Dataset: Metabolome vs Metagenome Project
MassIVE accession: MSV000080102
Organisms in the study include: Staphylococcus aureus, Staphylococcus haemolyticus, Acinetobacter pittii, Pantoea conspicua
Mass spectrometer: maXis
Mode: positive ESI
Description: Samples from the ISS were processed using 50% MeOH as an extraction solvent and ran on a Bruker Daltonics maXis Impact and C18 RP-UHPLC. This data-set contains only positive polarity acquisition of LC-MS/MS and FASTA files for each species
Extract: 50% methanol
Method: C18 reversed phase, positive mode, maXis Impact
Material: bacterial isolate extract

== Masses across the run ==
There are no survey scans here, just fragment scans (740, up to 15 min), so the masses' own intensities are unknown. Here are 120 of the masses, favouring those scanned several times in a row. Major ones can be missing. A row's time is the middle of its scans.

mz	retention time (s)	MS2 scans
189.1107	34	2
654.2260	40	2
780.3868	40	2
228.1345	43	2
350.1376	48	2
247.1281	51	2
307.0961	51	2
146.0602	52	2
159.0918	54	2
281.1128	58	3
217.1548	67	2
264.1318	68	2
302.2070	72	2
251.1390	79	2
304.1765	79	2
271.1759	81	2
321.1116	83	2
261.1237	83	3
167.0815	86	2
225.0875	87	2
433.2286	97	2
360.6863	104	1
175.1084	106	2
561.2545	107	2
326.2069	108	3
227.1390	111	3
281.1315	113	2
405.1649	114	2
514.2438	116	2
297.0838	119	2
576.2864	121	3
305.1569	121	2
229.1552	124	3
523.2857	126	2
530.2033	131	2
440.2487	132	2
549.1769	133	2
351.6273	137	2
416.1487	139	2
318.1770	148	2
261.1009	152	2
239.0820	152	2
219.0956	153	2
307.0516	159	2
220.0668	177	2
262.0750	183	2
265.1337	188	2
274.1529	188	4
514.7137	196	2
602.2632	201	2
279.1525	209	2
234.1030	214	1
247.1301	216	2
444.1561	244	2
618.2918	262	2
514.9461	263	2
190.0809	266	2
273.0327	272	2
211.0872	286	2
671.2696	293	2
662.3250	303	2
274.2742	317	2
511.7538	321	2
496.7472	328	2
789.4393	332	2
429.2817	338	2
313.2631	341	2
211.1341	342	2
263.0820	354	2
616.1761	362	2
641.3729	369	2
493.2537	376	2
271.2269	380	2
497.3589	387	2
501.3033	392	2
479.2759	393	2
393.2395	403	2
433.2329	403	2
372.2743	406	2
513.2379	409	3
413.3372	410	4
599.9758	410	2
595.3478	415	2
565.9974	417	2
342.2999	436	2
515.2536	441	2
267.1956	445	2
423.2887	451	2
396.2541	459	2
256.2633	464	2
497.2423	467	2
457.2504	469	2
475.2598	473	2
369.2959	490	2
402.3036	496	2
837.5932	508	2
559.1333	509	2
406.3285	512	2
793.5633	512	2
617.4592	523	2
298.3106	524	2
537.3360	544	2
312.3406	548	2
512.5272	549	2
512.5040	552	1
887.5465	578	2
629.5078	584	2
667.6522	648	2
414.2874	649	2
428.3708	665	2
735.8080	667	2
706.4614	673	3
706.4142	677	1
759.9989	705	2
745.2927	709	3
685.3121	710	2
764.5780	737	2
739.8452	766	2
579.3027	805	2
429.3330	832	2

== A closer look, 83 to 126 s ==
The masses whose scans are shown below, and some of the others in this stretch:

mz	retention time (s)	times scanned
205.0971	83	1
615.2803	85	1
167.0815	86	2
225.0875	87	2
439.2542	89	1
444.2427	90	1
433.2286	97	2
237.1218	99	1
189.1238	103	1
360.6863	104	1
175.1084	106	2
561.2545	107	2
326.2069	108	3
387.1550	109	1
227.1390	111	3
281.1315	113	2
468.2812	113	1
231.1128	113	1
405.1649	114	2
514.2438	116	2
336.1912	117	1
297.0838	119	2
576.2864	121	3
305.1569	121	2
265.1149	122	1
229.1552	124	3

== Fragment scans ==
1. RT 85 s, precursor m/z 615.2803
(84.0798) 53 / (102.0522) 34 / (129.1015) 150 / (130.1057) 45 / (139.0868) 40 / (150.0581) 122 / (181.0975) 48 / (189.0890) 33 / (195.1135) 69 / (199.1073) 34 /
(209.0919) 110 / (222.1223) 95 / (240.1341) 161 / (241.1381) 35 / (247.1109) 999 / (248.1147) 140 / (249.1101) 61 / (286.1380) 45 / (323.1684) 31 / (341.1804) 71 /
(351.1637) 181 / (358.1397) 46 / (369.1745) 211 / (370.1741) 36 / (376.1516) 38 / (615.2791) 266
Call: Likely formula C26H42N6O9S ([M+H]+, ion C26H43N6O9S+).
Fragment ions: 615.2791 precursor; 249.1101 C10H13N6O2+; 240.1341 C11H18N3O3+; 209.0919 C10H13N2O3+; 195.1135 C10H15N2O2+; 181.0975 C9H13N2O2+; 150.0581 C5H12NO2S+; 129.1015 C6H13N2O+; 84.0798 C5H10N+
Candidates for C26H42N6O9S [M+H]+, with the chance of each: CSCCC(NC(=O)C1CCCN1C(=O)C(CCC(=O)O)NC(=O)C(CCCCN)NC(=O)C1CCC(=O)N1)C(=O)O (in silico) 0.23; other 0.77

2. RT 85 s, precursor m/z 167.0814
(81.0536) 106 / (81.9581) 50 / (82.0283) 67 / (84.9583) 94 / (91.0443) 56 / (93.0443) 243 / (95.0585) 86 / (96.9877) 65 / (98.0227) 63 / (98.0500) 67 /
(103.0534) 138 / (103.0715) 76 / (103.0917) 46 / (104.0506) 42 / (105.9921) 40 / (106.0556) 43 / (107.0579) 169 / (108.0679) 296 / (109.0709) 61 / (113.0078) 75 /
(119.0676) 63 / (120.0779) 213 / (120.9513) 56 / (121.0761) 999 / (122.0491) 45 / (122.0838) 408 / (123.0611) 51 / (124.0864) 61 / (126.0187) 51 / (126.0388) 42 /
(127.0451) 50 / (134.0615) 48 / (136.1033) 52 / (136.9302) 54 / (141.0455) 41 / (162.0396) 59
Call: Likely formula C8H10N2O2 ([M+H]+, ion C8H11N2O2+).
Fragment ions: 122.0838 C7H10N2+•; 121.0761 C7H9N2+ (CH2O2 lost); 108.0679 C6H8N2+•; 98.0227 C4H4NO2+ (C4H7N lost); 93.0443 C5H5N2+ (C3H6O2 lost); 82.0283 C4H4NO+ (C4H7NO lost)

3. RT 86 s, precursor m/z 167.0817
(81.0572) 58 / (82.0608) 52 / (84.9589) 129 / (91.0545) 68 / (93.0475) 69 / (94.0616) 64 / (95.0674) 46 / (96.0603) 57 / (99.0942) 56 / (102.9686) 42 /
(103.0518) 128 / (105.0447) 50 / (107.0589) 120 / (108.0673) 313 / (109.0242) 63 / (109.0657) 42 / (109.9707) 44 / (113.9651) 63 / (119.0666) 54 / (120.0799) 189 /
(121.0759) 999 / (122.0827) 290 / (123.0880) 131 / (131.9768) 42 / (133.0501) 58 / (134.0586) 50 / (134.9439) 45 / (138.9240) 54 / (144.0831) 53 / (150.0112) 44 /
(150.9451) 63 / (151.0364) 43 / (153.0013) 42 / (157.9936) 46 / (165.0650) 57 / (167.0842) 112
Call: Likely formula C8H10N2O2 ([M+H]+, ion C8H11N2O2+).
Fragment ions: 122.0827 C7H10N2+•; 121.0759 C7H9N2+ (CH2O2 lost); 108.0673 C6H8N2+•; 105.0447 C6H5N2+ (C2H6O2 lost); 91.0545 C7H7+ (CH4N2O2 lost)

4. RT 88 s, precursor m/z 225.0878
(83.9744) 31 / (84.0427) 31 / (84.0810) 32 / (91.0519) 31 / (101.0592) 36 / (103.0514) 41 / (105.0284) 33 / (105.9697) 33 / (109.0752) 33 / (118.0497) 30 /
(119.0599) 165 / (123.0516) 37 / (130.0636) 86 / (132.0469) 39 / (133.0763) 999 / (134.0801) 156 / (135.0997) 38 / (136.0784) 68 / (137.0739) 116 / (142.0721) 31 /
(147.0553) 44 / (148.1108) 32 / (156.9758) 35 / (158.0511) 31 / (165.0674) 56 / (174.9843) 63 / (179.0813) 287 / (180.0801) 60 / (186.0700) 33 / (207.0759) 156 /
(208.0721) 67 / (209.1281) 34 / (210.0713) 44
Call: Likely formula C10H12N2O4 ([M+H]+, ion C10H13N2O4+).
Fragment ions: 207.0759 C10H11N2O3+ (H2O lost); 179.0813 C9H11N2O2+ (CH2O2 lost); 147.0553 C8H7N2O+ (C2H6O3 lost); 133.0763 C8H9N2+ (C2H4O4 lost); 119.0599 C7H7N2+
Candidates for C10H12N2O4 [M+H]+, with the chance of each: 3-[5-(2-carboxyethyl)pyrazin-2-yl]propanoic acid, O=C(O)CCc1cnc(CCC(=O)O)cn1 0.31; other 0.69

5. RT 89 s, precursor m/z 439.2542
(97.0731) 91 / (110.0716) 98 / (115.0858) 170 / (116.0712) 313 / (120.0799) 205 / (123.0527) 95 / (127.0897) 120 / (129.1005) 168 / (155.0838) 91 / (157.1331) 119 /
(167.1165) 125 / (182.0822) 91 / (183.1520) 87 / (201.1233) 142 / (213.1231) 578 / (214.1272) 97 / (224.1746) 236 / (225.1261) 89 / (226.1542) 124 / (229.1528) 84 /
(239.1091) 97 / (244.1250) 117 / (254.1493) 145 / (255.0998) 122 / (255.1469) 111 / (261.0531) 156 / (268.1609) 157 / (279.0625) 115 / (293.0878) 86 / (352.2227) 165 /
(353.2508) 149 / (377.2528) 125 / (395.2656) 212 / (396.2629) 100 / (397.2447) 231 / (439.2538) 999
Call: Losses from the precursor: C2H2O to 397.2447, CO2 to 395.2656. By mass alone: 120.0799 C8H10N+, 116.0712 C5H10NO2+, 115.0858 C5H11N2O+.

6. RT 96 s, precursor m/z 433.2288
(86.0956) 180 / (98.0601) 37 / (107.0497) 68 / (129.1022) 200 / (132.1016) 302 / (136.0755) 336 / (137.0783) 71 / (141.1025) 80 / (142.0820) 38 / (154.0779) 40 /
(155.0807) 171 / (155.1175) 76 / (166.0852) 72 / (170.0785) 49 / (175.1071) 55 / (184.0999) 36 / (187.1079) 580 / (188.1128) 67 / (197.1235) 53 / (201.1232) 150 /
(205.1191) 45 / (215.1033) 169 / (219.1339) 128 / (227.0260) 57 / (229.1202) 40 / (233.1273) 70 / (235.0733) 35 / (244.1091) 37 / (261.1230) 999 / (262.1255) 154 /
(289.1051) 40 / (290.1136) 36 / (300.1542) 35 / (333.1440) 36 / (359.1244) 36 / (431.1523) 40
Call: By mass alone: 141.1025 C7H13N2O+, 107.0497 C7H7O+, 86.0956 C5H12N+.

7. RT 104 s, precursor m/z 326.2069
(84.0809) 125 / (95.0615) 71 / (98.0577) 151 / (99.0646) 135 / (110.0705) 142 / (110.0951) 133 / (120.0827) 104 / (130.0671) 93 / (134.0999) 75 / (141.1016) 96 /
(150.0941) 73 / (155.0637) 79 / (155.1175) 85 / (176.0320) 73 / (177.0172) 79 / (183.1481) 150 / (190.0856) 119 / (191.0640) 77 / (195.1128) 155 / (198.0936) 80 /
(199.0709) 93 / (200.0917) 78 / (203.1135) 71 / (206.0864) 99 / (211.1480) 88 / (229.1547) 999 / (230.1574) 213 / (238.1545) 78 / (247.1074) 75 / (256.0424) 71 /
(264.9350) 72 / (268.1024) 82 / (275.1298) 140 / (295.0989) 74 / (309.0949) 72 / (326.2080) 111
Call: Tentative composition C16H28N3O4+.
Fragment ions: 326.2080 precursor; 238.1545 C12H20N3O2+ (C4H8O2 lost); 229.1547 C11H21N2O3+ (C5H7NO lost); 200.0917 C9H14NO4+; 199.0709 C8H11N2O4+; 195.1128 C10H15N2O2+; 183.1481 C10H19N2O+; 177.0172 C9H5O4+; 155.1175 C8H15N2O+; 141.1016 C7H13N2O+; 110.0705 C5H8N3+; 84.0809 C5H10N+
Candidates for C16H27N3O4 [M+H]+, with the chance of each: CC(C)C(NC(=O)C1CCN(C(=O)C2CCCN2)CC1)C(=O)O 0.18; Pro-Pro-Ile, CCC(C)C(NC(=O)C1CCCN1C(=O)C1CCCN1)C(=O)O 0.09; Pro-Pro-Leu, CC(C)CC(NC(=O)C1CCCN1C(=O)C1CCCN1)C(=O)O 0.05; other 0.68

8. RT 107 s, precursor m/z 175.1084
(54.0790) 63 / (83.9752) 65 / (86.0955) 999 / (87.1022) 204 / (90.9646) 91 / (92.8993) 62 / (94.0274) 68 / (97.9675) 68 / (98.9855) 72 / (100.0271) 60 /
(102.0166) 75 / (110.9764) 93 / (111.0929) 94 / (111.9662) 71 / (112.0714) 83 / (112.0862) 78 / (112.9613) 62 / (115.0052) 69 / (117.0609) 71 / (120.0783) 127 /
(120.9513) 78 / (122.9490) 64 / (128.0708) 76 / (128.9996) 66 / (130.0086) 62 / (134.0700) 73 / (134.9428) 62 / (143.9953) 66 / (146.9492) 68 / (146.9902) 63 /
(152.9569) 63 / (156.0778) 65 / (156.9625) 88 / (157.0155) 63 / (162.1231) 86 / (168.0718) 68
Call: The ion is C7H15N2O3+. This scan alone may not settle the call.
Fragment ions: 128.0708 C6H10NO2+ (CH5NO lost); 86.0955 C5H12N+ (C2H3NO3 lost)

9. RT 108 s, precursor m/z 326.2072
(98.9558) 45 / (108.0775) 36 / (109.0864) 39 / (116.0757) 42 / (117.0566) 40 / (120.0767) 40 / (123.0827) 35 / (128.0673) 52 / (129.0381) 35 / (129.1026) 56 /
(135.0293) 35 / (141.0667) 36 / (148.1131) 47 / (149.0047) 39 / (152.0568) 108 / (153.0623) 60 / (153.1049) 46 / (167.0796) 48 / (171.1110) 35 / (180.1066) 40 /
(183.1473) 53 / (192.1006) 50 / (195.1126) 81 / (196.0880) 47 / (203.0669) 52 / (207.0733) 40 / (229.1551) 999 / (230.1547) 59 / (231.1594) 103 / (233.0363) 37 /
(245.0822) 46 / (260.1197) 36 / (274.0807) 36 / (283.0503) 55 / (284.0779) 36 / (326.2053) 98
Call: Likely formula C16H27N3O4 ([M+H]+, ion C16H28N3O4+).
Fragment ions: 326.2053 precursor; 230.1547 C15H20NO+; 229.1551 C11H21N2O3+ (C5H7NO lost); 195.1126 C10H15N2O2+; 192.1006 C11H14NO2+; 129.1026 C6H13N2O+; 120.0767 C3H10N3O2+
Candidates for C16H27N3O4 [M+H]+, with the chance of each: Pro-Pro-Ile, CCC(C)C(NC(=O)C1CCCN1C(=O)C1CCCN1)C(=O)O 0.14; CC(C)C(NC(=O)C1CCN(C(=O)C2CCCN2)CC1)C(=O)O 0.07; Pro-Pro-Leu, CC(C)CC(NC(=O)C1CCCN1C(=O)C1CCCN1)C(=O)O 0.05; other 0.74

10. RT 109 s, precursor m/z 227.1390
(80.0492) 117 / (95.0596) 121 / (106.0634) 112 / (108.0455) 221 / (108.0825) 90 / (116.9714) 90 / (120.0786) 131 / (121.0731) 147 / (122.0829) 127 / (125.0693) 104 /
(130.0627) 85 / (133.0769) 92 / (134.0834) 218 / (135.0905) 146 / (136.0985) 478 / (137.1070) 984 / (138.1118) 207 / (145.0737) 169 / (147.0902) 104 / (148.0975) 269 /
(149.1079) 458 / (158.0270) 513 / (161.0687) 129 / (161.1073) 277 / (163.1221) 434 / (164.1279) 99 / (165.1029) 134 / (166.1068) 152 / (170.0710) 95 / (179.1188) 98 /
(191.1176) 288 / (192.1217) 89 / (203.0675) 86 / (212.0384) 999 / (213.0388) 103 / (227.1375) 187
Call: Likely formula C11H18N2O3 ([M+H]+, ion C11H19N2O3+).
Fragment ions: 227.1375 precursor; 191.1176 C11H15N2O+ (2 H2O lost); 165.1029 C9H13N2O+ (C2H6O2 lost); 163.1221 C10H15N2+ (CH2O2 + H2O lost); 161.1073 C10H13N2+; 149.1079 C9H13N2+ (C2H6O3 lost); 148.0975 C6H14NO3+ (C5H5N lost); 137.1070 C8H13N2+ (C3H6O3 lost); 136.0985 C8H12N2+•; 134.0834 C8H10N2+•; 122.0829 C7H10N2+•; 95.0596 C5H7N2+; 80.0492 C5H6N+

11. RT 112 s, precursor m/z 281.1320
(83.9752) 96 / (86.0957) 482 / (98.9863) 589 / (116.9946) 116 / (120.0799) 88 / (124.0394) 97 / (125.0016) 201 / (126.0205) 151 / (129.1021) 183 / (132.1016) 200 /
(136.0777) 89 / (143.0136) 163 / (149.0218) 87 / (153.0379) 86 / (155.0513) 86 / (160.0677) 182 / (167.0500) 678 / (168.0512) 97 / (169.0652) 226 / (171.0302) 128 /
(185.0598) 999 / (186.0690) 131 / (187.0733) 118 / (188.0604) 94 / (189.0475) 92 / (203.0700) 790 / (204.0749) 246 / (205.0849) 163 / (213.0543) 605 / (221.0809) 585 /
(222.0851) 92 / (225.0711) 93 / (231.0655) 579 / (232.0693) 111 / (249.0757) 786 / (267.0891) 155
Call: By mass alone: 124.0394 C6H6NO2+, 120.0799 C8H10N+, 86.0957 C5H12N+.

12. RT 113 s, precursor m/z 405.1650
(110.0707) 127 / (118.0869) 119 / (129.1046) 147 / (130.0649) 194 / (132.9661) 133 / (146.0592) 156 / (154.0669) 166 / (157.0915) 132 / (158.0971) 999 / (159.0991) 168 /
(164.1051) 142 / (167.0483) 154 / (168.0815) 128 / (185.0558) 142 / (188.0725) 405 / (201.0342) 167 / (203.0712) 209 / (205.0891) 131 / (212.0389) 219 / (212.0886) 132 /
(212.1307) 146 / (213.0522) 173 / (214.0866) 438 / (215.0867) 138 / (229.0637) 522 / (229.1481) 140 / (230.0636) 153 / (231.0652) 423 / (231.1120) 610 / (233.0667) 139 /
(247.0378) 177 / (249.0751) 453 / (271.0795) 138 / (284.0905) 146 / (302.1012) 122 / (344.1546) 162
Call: By mass alone: 168.0815 C12H10N+, 158.0971 C11H12N+, 130.0649 C9H8N+, 118.0869 C5H12NO2+, 110.0707 C5H8N3+.

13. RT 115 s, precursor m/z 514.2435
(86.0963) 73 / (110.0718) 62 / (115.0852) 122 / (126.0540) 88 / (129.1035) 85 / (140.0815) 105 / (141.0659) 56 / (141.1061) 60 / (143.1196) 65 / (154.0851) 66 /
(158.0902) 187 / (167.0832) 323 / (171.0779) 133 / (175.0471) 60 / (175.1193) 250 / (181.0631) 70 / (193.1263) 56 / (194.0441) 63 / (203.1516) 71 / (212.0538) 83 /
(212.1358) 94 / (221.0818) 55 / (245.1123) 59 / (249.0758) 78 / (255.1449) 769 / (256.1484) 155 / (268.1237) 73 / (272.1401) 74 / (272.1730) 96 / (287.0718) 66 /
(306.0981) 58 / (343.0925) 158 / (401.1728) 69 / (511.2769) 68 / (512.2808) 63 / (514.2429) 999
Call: By mass alone: 140.0815 C6H10N3O+, 86.0963 C5H12N+.

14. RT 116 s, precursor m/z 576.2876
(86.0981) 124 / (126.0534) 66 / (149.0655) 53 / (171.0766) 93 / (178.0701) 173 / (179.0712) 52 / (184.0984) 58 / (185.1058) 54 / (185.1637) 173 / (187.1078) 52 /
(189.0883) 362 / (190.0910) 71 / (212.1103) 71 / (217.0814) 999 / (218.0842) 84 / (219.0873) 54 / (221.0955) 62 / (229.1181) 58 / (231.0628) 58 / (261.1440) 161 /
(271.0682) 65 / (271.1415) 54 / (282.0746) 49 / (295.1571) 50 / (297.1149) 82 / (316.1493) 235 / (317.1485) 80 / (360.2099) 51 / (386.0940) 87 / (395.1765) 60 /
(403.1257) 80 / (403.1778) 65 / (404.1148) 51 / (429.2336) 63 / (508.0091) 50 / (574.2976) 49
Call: Likely formula C24H41N5O11 ([M+H]+, ion C24H42N5O11+). This scan alone may not settle the call.
Fragment ions: 395.1765 C14H27N4O9+; 360.2099 C11H30N5O8+; 316.1493 C13H22N3O6+; 282.0746 C16H12NO4+; 261.1440 C11H21N2O5+; 229.1181 C10H17N2O4+; 221.0955 C16H13O+; 217.0814 C8H13N2O5+; 189.0883 C10H11N3O+•; 187.1078 C8H15N2O3+; 185.1637 C10H21N2O+; 178.0701 C6H12NO5+; 171.0766 C7H11N2O3+
Candidates for C24H41N5O11 [M+H]+, with the chance of each: CC(C)CC(NC(=O)C(NC(=O)C(NC(=O)C(N)CC(=O)O)C(C)O)C(C)C)C(=O)NC(CCC(=O)O)C(=O)O 0.13; other 0.87

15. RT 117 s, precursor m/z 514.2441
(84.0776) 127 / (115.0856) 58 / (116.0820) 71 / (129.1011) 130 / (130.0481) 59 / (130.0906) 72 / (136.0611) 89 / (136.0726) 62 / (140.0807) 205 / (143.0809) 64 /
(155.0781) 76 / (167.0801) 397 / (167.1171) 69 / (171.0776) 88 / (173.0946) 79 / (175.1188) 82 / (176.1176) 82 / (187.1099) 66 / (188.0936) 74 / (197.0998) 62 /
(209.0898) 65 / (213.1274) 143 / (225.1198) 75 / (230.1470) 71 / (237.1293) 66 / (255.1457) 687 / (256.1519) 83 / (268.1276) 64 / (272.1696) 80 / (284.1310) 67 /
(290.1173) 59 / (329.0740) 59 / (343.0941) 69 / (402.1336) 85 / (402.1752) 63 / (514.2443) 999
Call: By mass alone: 143.0809 C6H11N2O2+, 115.0856 C5H11N2O+.

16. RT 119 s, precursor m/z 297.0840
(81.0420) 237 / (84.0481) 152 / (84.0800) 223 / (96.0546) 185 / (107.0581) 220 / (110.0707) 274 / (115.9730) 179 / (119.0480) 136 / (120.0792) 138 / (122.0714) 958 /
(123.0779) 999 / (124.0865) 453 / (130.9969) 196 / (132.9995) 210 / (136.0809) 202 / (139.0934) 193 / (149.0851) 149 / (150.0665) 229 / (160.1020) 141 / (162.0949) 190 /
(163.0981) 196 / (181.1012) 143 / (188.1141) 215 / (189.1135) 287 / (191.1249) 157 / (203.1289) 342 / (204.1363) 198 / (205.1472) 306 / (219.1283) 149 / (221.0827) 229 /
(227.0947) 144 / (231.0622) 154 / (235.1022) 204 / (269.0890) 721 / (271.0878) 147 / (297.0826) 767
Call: Tentative composition C12H17N4OS2+.

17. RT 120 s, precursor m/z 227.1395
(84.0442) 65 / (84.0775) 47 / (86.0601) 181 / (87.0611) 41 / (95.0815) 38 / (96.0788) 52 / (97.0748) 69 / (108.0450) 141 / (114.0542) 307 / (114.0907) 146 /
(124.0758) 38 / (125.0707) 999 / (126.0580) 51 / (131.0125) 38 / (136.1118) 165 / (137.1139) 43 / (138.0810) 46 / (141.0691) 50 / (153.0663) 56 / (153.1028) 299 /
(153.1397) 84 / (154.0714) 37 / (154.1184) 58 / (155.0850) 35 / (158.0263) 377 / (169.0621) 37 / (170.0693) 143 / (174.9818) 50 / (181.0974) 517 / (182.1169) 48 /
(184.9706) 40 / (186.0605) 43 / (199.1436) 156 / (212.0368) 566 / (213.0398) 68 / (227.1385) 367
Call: Likely formula C11H18N2O3 ([M+H]+, ion C11H19N2O3+). Class: Carboxylic acids and derivatives.
Fragment ions: 227.1385 precursor; 199.1436 C10H19N2O2+ (CO lost); 182.1169 C10H16NO2+ (CH3NO lost); 181.0974 C9H13N2O2+ (C2H6O lost); 170.0693 C7H10N2O3+•; 153.1028 C8H13N2O+ (C3H6O2 lost); 153.0663 C7H9N2O2+ (C4H10O lost); 136.1118 C9H14N+ (C2H5NO3 lost); 125.0707 C6H9N2O+; 114.0907 C6H12NO+; 114.0542 C5H8NO2+; 108.0450 C6H6NO+; 86.0601 C4H8NO+; 84.0442 C4H6NO+

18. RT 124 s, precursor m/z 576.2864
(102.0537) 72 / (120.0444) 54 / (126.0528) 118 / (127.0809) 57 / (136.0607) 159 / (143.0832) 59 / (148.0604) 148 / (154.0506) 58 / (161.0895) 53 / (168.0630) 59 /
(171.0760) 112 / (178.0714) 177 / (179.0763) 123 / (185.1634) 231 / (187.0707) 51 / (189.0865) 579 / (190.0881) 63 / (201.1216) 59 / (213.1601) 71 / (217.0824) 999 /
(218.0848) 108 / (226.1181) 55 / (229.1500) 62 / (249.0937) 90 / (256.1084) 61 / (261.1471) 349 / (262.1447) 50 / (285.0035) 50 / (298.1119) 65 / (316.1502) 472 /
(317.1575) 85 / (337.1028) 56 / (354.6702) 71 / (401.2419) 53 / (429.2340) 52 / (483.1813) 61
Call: Likely formula C24H41N5O11 ([M+H]+, ion C24H42N5O11+).
Fragment ions: 401.2419 C23H33N2O4+; 316.1502 C13H22N3O6+; 298.1119 C10H20NO9+; 262.1447 C15H20NO3+; 261.1471 C16H21O3+; 256.1084 C14H14N3O2+; 226.1181 C10H16N3O3+; 217.0824 C8H13N2O5+; 213.1601 C11H21N2O2+; 189.0865 C7H13N2O4+; 187.0707 C7H11N2O4+; 179.0763 C4H11N4O4+; 171.0760 C7H11N2O3+; 154.0506 C7H8NO3+; 148.0604 C5H10NO4+; 126.0528 C4H6N4O+•; 120.0444 C7H6NO+
Candidates for C24H41N5O11 [M+H]+, with the chance of each: CC(C)CC(NC(=O)C(NC(=O)C(NC(=O)C(N)CC(=O)O)C(C)O)C(C)C)C(=O)NC(CCC(=O)O)C(=O)O 0.18; other 0.82

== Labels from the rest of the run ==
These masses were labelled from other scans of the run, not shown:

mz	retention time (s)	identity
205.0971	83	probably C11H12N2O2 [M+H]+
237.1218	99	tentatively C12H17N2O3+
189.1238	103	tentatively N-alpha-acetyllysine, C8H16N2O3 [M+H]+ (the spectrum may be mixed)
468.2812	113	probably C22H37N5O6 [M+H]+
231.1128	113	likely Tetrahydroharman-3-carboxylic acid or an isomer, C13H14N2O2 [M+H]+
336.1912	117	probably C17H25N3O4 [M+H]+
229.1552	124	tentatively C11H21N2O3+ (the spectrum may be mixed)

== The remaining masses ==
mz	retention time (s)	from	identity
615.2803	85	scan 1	probably C26H42N6O9S [M+H]+
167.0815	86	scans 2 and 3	probably C8H10N2O2 [M+H]+
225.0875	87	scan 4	probably C10H12N2O4 [M+H]+
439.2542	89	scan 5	unknown
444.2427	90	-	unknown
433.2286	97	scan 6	unknown
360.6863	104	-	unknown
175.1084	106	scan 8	probably C7H15N2O3+
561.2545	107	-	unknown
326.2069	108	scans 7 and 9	probably C16H27N3O4 [M+H]+
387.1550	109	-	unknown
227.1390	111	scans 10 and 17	probably C11H18N2O3 [M+H]+
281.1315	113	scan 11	unknown
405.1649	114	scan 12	unknown
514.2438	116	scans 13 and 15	unknown
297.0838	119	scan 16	tentatively C12H17N4OS2+
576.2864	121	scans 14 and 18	probably C24H41N5O11 [M+H]+
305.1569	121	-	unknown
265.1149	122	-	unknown